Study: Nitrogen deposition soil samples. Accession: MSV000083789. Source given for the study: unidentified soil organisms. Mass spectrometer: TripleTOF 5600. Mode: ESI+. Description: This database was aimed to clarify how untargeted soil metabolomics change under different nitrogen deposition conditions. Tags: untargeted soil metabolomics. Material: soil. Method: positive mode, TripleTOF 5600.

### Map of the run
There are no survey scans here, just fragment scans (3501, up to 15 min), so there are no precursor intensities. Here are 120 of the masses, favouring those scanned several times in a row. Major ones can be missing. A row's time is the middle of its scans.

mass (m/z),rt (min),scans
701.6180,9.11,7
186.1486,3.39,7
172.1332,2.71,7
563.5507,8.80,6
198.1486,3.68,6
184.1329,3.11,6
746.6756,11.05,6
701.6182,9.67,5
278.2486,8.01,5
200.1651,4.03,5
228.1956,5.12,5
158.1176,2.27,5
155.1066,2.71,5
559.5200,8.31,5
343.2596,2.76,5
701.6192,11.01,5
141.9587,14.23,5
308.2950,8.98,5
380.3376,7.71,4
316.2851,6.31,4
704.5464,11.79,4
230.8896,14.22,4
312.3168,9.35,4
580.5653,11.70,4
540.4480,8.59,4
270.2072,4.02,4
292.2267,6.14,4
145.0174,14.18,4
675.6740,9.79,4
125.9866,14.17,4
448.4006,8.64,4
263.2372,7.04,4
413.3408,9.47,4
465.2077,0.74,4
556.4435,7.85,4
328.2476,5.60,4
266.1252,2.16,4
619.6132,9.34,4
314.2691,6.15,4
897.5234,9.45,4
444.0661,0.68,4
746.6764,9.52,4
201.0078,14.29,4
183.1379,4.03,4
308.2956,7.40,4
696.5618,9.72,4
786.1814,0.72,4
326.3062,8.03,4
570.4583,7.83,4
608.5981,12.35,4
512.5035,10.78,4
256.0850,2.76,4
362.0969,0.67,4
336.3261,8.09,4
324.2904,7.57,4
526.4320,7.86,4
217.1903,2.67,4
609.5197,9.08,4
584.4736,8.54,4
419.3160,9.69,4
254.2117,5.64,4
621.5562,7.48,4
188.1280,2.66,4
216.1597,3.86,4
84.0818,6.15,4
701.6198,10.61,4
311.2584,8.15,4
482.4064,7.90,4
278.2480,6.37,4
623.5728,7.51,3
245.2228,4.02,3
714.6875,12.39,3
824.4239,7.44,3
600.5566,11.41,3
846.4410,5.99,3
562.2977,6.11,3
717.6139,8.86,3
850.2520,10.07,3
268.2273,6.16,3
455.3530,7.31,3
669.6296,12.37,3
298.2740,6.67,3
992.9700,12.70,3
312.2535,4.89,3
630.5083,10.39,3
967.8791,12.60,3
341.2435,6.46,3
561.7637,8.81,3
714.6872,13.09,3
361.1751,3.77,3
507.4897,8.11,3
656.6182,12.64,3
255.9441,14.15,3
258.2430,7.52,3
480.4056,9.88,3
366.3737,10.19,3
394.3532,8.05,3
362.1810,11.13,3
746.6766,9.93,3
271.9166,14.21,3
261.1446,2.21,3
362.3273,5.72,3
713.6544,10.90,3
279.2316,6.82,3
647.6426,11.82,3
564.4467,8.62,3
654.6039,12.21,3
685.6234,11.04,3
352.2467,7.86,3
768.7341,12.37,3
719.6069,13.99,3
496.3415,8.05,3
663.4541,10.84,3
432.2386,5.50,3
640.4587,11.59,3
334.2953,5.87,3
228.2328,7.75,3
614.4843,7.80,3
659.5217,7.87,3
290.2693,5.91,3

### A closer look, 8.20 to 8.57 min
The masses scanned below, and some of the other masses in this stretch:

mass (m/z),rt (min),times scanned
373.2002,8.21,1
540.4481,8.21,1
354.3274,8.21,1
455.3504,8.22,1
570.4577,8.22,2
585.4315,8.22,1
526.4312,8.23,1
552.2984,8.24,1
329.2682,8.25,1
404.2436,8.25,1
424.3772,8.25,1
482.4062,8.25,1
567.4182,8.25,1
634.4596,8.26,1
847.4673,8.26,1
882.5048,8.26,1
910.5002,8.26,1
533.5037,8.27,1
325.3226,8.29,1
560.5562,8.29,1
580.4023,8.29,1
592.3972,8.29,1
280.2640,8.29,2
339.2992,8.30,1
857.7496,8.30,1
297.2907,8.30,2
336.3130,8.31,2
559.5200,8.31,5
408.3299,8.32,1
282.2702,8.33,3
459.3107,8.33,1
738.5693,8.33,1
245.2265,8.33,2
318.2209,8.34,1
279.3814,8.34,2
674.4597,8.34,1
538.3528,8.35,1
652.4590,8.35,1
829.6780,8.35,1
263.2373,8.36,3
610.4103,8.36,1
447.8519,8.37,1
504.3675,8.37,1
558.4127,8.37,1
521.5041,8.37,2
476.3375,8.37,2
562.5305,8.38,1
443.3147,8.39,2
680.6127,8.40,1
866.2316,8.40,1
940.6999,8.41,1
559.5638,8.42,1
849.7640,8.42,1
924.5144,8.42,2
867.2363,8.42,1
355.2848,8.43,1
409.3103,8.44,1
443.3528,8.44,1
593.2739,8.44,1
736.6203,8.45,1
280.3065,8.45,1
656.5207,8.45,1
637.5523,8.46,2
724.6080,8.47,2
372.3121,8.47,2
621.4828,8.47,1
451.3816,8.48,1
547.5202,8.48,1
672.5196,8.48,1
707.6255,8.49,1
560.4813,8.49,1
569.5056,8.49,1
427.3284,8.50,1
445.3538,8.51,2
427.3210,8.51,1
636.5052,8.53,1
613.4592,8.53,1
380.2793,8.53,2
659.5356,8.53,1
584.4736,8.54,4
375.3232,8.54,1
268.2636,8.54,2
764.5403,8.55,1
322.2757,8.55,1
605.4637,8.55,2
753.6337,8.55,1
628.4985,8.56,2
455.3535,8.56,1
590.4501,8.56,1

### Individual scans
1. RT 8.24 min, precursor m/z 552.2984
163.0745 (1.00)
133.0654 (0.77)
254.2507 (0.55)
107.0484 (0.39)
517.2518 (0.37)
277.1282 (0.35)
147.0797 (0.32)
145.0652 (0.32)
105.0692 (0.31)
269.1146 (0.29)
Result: Unassigned.

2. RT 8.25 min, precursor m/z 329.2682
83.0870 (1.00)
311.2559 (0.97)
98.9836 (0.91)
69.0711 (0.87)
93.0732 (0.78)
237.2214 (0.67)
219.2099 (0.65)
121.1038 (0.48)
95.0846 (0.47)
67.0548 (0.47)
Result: The ion is C19H37O4+. This scan alone may not settle the call.

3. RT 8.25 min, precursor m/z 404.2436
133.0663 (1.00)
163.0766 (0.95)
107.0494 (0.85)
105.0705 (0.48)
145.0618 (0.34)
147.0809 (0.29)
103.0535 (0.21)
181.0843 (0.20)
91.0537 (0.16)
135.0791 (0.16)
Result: The ion is C23H34NO5+.
Peak assignments: 91.0537 C7H7+; 103.0535 C8H7+; 105.0705 C8H9+; 107.0494 C7H7O+; 147.0809 C10H11O+; 163.0766 C10H11O2+

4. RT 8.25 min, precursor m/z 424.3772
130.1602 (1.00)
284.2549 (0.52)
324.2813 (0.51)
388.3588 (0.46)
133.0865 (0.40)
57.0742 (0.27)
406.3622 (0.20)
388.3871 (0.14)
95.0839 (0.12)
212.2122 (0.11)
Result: Fragments with one fitting formula: 130.1602 C8H20N+.

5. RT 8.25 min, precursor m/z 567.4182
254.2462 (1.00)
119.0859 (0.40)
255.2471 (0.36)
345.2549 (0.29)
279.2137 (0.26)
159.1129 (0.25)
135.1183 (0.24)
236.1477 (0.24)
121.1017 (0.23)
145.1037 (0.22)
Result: Best ion formula, uncertain: C40H55O2+. Another ion of the same compound would help confirm this.

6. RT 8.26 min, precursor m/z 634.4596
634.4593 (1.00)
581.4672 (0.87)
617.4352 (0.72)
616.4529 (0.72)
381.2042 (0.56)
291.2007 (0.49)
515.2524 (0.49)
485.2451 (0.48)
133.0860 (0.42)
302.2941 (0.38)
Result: Losses from the precursor: NH3 to 617.4352, H2O to 616.4529.

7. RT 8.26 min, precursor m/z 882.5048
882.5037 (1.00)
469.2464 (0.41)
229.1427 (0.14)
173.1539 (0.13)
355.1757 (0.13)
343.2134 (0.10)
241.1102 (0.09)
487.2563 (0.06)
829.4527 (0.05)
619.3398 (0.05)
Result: Best ion formula, uncertain: C42H76NO18+.
Peak assignments: 173.1539 C10H21O2+; 229.1427 C12H21O4+; 241.1102 C15H15NO2+•; 343.2134 C18H31O6+; 355.1757 C18H27O7+; 487.2563 C24H39O10+; 882.5037 C42H76NO18+ (precursor)

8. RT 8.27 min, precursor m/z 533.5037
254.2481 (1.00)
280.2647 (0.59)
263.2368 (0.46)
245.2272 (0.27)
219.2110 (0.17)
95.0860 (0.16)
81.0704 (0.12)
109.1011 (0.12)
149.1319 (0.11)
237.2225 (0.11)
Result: Tentative formulas, best first: C34H65N2O2+, score 0.59. If C34H65N2O2+: fragments: 280.2647 C18H34NO+, 263.2368 C18H31O+, 254.2481 C16H32NO+, 245.2272 C18H29+, 237.2225 C16H29O+, 219.2110 C16H27+, 149.1319 C11H17+, 109.1011 C8H13+, 95.0860 C7H11+, 81.0704 C6H9+.

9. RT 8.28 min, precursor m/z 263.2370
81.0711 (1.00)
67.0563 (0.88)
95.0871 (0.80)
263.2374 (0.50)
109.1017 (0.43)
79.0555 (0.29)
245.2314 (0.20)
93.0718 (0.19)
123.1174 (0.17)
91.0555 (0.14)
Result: The ion is C18H31O+. Another ion of the same compound would help confirm this.

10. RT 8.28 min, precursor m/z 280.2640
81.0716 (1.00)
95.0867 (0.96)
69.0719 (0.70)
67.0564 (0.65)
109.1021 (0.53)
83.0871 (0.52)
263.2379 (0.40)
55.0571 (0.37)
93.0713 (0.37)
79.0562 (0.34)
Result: The ion is C18H34NO+.

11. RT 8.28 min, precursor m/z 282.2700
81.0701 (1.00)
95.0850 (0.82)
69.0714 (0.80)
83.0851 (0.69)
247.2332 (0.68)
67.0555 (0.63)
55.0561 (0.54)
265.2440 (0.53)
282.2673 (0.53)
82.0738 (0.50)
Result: The ion is C18H34NO+. The selected precursor is its M+2 isotope peak.

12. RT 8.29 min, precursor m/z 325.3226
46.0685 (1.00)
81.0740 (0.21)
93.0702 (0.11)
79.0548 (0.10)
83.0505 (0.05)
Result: Fragments with one fitting formula: 93.0702 C7H9+, 79.0548 C6H7+.

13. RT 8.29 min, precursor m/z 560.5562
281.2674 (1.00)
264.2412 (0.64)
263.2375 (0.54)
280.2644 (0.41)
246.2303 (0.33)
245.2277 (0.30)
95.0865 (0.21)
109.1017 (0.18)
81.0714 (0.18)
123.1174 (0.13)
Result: Fragments with one fitting formula: 123.1174 C9H15+, 109.1017 C8H13+, 95.0865 C7H11+.

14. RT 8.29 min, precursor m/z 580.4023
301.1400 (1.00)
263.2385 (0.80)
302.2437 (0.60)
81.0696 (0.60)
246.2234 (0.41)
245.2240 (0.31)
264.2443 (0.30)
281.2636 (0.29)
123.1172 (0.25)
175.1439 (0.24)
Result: Fragments with one fitting formula: 123.1172 C9H15+, 81.0696 C6H9+.

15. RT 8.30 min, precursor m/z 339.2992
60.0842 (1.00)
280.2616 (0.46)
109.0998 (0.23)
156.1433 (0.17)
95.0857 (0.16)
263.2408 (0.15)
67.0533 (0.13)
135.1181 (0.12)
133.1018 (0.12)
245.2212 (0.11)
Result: Fragments with one fitting formula: 135.1181 C10H15+, 133.1018 C10H13+, 95.0857 C7H11+.

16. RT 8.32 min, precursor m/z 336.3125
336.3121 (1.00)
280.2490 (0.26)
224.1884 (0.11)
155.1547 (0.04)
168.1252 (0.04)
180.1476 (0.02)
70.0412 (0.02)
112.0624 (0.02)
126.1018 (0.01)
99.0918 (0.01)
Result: Tentatively 2-N,2-N,4-N,4-N-tetrabutyl-1,3,5-triazine-2,4-diamine, CCCCN(CCCC)c1ncnc(N(CCCC)CCCC)n1 (C19H37N5, [M+H]+).
Structure candidates for C19H37N5 [M+H]+, most likely first: 0.59 2-N,2-N,4-N,4-N-tetrabutyl-1,3,5-triazine-2,4-diamine, CCCCN(CCCC)c1ncnc(N(CCCC)CCCC)n1; 0.03 CC(C)CN(CC(C)C)c1ncnc(N(CC(C)C)CC(C)C)n1 (in silico); 0.38 something else
Peak assignments: 99.0918 C5H11N2+; 126.1018 C6H12N3+; 155.1547 C9H19N2+ loss of C10H19N3; 168.1252 C7H14N5+ loss of C12H24; 224.1884 C11H22N5+ loss of C8H16; 280.2490 C15H30N5+ loss of C4H8; 336.3121 C19H38N5+ (precursor)

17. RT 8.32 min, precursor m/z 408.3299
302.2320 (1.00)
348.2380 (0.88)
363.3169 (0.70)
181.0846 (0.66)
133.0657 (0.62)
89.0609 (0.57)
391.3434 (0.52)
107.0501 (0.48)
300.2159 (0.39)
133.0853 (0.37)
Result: Fragments with one fitting formula: 107.0501 C7H7O+, 89.0609 C4H9O2+. Often a marker: 89.0609 (polyethylene glycol unit); isomers are possible.

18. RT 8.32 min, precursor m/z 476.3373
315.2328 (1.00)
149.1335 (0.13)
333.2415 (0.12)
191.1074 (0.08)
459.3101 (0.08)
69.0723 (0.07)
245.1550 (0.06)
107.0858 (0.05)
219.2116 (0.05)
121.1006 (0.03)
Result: Best ion formula, uncertain: C28H46NO5+.
Peak assignments: 107.0858 C8H11+; 149.1335 C11H17+; 191.1074 C12H15O2+; 219.2116 C16H27+; 245.1550 C16H21O2+; 315.2328 C21H31O2+ loss of C7H15NO3; 333.2415 C21H33O3+ loss of C7H13NO2; 459.3101 C28H43O5+ loss of NH3

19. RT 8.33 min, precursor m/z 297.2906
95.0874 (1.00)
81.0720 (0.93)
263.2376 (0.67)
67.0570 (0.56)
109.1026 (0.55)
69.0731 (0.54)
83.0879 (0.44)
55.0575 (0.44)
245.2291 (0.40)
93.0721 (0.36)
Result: The ion is C18H37N2O+. Another ion of the same compound would help confirm this. Some main peaks are unassigned, so the spectrum may be mixed.

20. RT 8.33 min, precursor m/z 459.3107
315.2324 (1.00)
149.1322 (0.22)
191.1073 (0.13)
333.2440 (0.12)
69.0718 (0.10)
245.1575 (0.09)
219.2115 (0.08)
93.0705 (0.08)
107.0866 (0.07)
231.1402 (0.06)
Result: [M+H]+ of C28H42O5; a weak lead is Chaxine B, CC(C)C(C)C=CC(C)C1CCC2C(=CC(=O)OC3(C)CCC(O)CC3=O)C(=O)CCC21C or something close to it.
Structure candidates for C28H42O5 [M+H]+, most likely first: 0.41 Chaxine B, CC(C)C(C)C=CC(C)C1CCC2C(=CC(=O)OC3(C)CCC(O)CC3=O)C(=O)CCC21C; 0.16 CC(C)C(C)C=CC(C)C1CCC2C(=CC(=O)OC3CCC(C)(O)C(=O)C3)C(=O)CCC21C; 0.43 something else
Peak assignments: 93.0705 C7H9+; 107.0866 C8H11+; 149.1322 C11H17+; 191.1073 C12H15O2+; 219.2115 C16H27+; 315.2324 C21H31O2+ loss of C7H12O3; 333.2440 C21H33O3+ loss of C7H10O2

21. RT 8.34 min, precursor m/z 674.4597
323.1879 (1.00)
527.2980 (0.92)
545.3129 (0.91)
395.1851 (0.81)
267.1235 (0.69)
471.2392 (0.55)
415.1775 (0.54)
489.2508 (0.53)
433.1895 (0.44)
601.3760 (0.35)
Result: The ion is C39H64NO8+.

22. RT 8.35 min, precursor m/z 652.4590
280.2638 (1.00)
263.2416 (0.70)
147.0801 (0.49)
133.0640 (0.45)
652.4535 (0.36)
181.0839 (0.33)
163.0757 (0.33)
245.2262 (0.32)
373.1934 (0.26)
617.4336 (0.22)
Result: Best ion formula, uncertain: C46H58N3+. Another ion of the same compound would help confirm this. Some main peaks are unassigned, so the spectrum may be mixed.

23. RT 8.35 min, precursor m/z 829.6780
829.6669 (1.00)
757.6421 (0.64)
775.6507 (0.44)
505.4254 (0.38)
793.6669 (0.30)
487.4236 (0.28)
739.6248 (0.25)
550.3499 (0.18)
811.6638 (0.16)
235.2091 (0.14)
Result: Losses from the precursor: 3 H2O to 775.6507.

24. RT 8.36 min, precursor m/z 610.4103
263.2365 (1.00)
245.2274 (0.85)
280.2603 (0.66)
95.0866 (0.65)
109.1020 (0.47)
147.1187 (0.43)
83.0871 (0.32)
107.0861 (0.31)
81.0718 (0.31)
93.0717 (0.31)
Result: Fragments with one fitting formula: 109.1020 C8H13+, 107.0861 C8H11+, 95.0866 C7H11+.

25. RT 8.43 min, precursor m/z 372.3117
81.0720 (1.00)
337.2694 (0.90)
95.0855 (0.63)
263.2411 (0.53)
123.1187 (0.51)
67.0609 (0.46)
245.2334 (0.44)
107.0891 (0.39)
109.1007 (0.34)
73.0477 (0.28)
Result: Best ion formula, uncertain: C21H42NO4+. This scan alone may not settle the call. Some main peaks are unassigned, so the spectrum may be mixed.

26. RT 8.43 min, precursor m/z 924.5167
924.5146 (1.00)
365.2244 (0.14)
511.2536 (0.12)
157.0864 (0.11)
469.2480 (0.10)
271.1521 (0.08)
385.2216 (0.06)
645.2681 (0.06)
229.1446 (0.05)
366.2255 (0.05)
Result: Unassigned.

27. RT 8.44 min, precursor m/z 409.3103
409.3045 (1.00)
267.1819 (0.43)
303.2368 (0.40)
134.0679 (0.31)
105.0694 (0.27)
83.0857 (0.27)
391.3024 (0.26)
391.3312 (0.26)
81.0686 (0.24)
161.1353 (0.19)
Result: Fragments with one fitting formula: 105.0694 C8H9+, 83.0857 C6H11+.

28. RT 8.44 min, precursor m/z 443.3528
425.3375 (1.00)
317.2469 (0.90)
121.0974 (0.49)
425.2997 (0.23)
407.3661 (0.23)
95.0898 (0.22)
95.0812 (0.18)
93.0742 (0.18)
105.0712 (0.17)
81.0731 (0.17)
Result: Unassigned.

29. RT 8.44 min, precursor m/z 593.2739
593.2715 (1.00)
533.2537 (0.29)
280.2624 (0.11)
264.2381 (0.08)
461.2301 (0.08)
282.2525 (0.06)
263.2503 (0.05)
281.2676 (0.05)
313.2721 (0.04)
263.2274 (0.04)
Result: Losses from the precursor: C2H4O2 to 533.2537, C5H8O4 to 461.2301.

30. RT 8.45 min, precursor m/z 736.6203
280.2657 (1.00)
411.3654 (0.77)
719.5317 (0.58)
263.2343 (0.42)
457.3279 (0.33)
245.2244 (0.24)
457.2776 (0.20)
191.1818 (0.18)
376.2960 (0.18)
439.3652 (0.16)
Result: Unassigned.

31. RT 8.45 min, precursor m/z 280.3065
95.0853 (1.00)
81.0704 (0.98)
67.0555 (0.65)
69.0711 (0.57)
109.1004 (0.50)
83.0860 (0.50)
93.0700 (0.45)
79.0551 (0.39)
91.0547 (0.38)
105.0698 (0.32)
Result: Fragments with one fitting formula: 79.0551 C6H7+, 69.0711 C5H9+.

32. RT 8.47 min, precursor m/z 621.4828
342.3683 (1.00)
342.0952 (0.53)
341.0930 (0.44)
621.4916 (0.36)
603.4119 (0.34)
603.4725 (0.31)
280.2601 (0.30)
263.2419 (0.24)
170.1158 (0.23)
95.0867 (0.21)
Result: Losses from the precursor: H2O to 603.4725. Fragments with one fitting formula: 95.0867 C7H11+.

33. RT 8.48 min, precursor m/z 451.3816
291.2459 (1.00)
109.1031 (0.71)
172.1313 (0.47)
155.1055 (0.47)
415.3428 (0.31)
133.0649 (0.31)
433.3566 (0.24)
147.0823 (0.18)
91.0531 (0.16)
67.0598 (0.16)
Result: No annotation.

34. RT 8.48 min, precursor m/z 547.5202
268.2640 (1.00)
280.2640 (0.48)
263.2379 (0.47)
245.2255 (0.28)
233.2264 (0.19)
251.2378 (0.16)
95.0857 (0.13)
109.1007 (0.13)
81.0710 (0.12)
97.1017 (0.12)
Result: Tentative formulas, best first: C35H67N2O2+, score 0.65. If C35H67N2O2+: assigned ions: 280.2640 C18H34NO+, 268.2640 C17H34NO+, 263.2379 C18H31O+, 251.2378 C17H31O+, 245.2255 C18H29+, 233.2264 C17H29+, 109.1007 C8H13+, 97.1017 C7H13+, 95.0857 C7H11+, 81.0710 C6H9+.

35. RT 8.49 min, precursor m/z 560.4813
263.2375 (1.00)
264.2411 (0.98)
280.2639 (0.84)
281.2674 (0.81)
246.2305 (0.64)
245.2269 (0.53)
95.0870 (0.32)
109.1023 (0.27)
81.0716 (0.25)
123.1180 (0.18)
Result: Fragments with one fitting formula: 123.1180 C9H15+, 109.1023 C8H13+.

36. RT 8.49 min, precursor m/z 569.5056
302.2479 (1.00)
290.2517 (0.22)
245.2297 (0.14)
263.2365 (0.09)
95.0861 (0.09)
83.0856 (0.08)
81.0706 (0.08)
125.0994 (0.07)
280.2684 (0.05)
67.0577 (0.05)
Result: Fragments with one fitting formula: 95.0861 C7H11+, 83.0856 C6H11+, 81.0706 C6H9+. Tentative formulas, best first: C37H65N2O2+, score 0.19.

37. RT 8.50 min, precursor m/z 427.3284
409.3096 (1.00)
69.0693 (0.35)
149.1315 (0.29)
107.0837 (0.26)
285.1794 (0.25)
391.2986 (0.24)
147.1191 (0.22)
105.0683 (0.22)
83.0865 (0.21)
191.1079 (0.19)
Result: Fragments with one fitting formula: 83.0865 C6H11+, 69.0693 C5H9+.

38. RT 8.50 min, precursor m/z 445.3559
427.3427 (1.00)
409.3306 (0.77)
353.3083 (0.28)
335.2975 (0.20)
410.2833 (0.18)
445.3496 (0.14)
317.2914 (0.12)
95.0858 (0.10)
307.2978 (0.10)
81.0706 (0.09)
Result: A weak lead: MG 22:1;O2, C25H48O6, [M+H]+.
Peak assignments: 81.0706 C6H9+; 95.0858 C7H11+; 409.3306 C25H45O4+ loss of 2 H2O; 427.3427 C25H47O5+ loss of H2O; 445.3496 C25H49O6+ (precursor)

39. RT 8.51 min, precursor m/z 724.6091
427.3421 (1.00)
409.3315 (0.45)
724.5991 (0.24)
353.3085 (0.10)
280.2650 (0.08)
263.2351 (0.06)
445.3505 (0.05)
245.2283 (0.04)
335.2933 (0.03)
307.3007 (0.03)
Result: Tentative formulas, best first: C43H82NO7+, score 0.68. Top candidate: [M+H]+ of C43H81NO7. If C43H82NO7+: assigned product ions: 445.3505 C25H49O6+, 427.3421 C25H47O5+, 409.3315 C25H45O4+, 280.2650 C18H34NO+.

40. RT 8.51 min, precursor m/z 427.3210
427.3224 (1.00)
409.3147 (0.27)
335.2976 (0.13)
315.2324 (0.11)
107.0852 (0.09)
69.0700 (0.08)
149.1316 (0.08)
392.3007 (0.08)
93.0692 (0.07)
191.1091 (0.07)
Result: The ion is C28H43O3+.

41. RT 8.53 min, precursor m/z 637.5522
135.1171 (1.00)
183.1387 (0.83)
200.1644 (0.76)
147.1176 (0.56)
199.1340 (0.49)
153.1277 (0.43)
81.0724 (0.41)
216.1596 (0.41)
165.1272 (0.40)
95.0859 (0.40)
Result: Best ion formula, uncertain: C38H73N2O5+. This scan alone may not settle the call.
Peak assignments: 95.0859 C7H11+; 135.1171 C10H15+; 147.1176 C11H15+; 153.1277 C10H17O+; 165.1272 C11H17O+; 183.1387 C11H19O2+; 199.1340 C11H19O3+; 200.1644 C11H22NO2+; 216.1596 C11H22NO3+

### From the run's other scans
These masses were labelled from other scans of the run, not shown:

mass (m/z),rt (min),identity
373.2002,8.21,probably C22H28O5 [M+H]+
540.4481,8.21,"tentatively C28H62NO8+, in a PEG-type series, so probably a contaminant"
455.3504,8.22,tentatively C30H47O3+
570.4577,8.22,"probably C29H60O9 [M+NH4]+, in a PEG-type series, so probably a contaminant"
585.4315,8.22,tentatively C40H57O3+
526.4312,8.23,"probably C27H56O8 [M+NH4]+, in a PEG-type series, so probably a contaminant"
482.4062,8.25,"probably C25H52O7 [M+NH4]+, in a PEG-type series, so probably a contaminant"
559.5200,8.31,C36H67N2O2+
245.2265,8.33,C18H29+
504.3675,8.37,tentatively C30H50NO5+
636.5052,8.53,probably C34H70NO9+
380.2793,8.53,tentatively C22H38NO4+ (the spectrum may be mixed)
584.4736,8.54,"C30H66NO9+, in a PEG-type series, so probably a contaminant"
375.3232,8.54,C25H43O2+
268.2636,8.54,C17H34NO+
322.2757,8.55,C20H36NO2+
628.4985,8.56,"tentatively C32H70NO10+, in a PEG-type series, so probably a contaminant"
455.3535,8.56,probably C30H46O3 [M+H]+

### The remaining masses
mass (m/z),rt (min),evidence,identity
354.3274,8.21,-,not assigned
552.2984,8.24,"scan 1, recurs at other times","not assigned (perhaps background, or a peak's tail)"
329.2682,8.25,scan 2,probably C19H37O4+
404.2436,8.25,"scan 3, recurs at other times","C23H34NO5+ (perhaps background, or a peak's tail)"
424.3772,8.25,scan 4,not assigned
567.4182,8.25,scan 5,tentatively C40H55O2+
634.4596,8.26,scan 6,not assigned
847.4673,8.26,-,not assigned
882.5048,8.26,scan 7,tentatively C42H76NO18+
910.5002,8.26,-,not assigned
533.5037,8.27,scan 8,not assigned
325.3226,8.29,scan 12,not assigned
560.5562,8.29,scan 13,not assigned
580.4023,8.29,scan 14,not assigned
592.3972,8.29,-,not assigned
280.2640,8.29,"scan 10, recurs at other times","probably C18H34NO+ (perhaps background, or a peak's tail)"
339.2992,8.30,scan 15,not assigned
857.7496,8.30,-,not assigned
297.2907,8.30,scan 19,probably C18H37N2O+ (the spectrum may be mixed)
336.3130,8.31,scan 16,"tentatively 2-N,2-N,4-N,4-N-tetrabutyl-1,3,5-triazine-2,4-diamine, C19H37N5 [M+H]+, usually a lab contaminant"
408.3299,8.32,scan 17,not assigned
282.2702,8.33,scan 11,perhaps an isotope peak of C18H34NO+
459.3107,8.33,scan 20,"tentatively Chaxine B or an isomer, C28H42O5 [M+H]+"
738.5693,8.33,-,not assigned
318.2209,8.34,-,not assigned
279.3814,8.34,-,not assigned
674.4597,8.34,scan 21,probably C39H64NO8+
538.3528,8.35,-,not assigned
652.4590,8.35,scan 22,tentatively C46H58N3+ (the spectrum may be mixed)
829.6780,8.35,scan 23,not assigned
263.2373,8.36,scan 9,probably C18H31O+
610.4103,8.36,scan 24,not assigned
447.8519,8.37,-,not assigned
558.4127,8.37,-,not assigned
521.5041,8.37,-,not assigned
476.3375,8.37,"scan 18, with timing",probably [M+NH4]+ of the molecule that gives 459.3107 (tentatively Chaxine B or an isomer)
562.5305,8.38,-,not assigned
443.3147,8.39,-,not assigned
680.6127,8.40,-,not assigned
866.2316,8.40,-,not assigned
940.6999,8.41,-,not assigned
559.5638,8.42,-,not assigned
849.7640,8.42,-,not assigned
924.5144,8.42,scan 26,not assigned
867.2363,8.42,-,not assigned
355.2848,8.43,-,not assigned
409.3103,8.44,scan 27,not assigned
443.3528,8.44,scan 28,not assigned
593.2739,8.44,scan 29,not assigned
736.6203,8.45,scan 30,not assigned
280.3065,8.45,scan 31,not assigned
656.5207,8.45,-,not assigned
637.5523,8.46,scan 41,tentatively C38H73N2O5+
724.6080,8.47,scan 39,not assigned
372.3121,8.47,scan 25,tentatively C21H42NO4+ (the spectrum may be mixed)
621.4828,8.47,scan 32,not assigned
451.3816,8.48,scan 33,not assigned
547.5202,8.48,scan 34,not assigned
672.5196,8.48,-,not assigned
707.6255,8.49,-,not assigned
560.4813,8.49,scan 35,not assigned
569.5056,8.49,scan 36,not assigned
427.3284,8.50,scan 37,not assigned
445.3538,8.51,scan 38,"tentatively MG 22:1;O2, C25H48O6 [M+H]+"
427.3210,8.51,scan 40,probably C28H43O3+
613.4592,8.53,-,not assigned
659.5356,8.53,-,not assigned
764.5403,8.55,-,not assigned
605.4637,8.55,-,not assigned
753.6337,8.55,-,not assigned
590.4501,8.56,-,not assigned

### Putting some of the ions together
- At 8.33 min, 2 masses probably come from one molecule, tentatively Chaxine B or an isomer (C28H42O5): 459.3107 [M+H]+ and 476.3375 [M+NH4]+.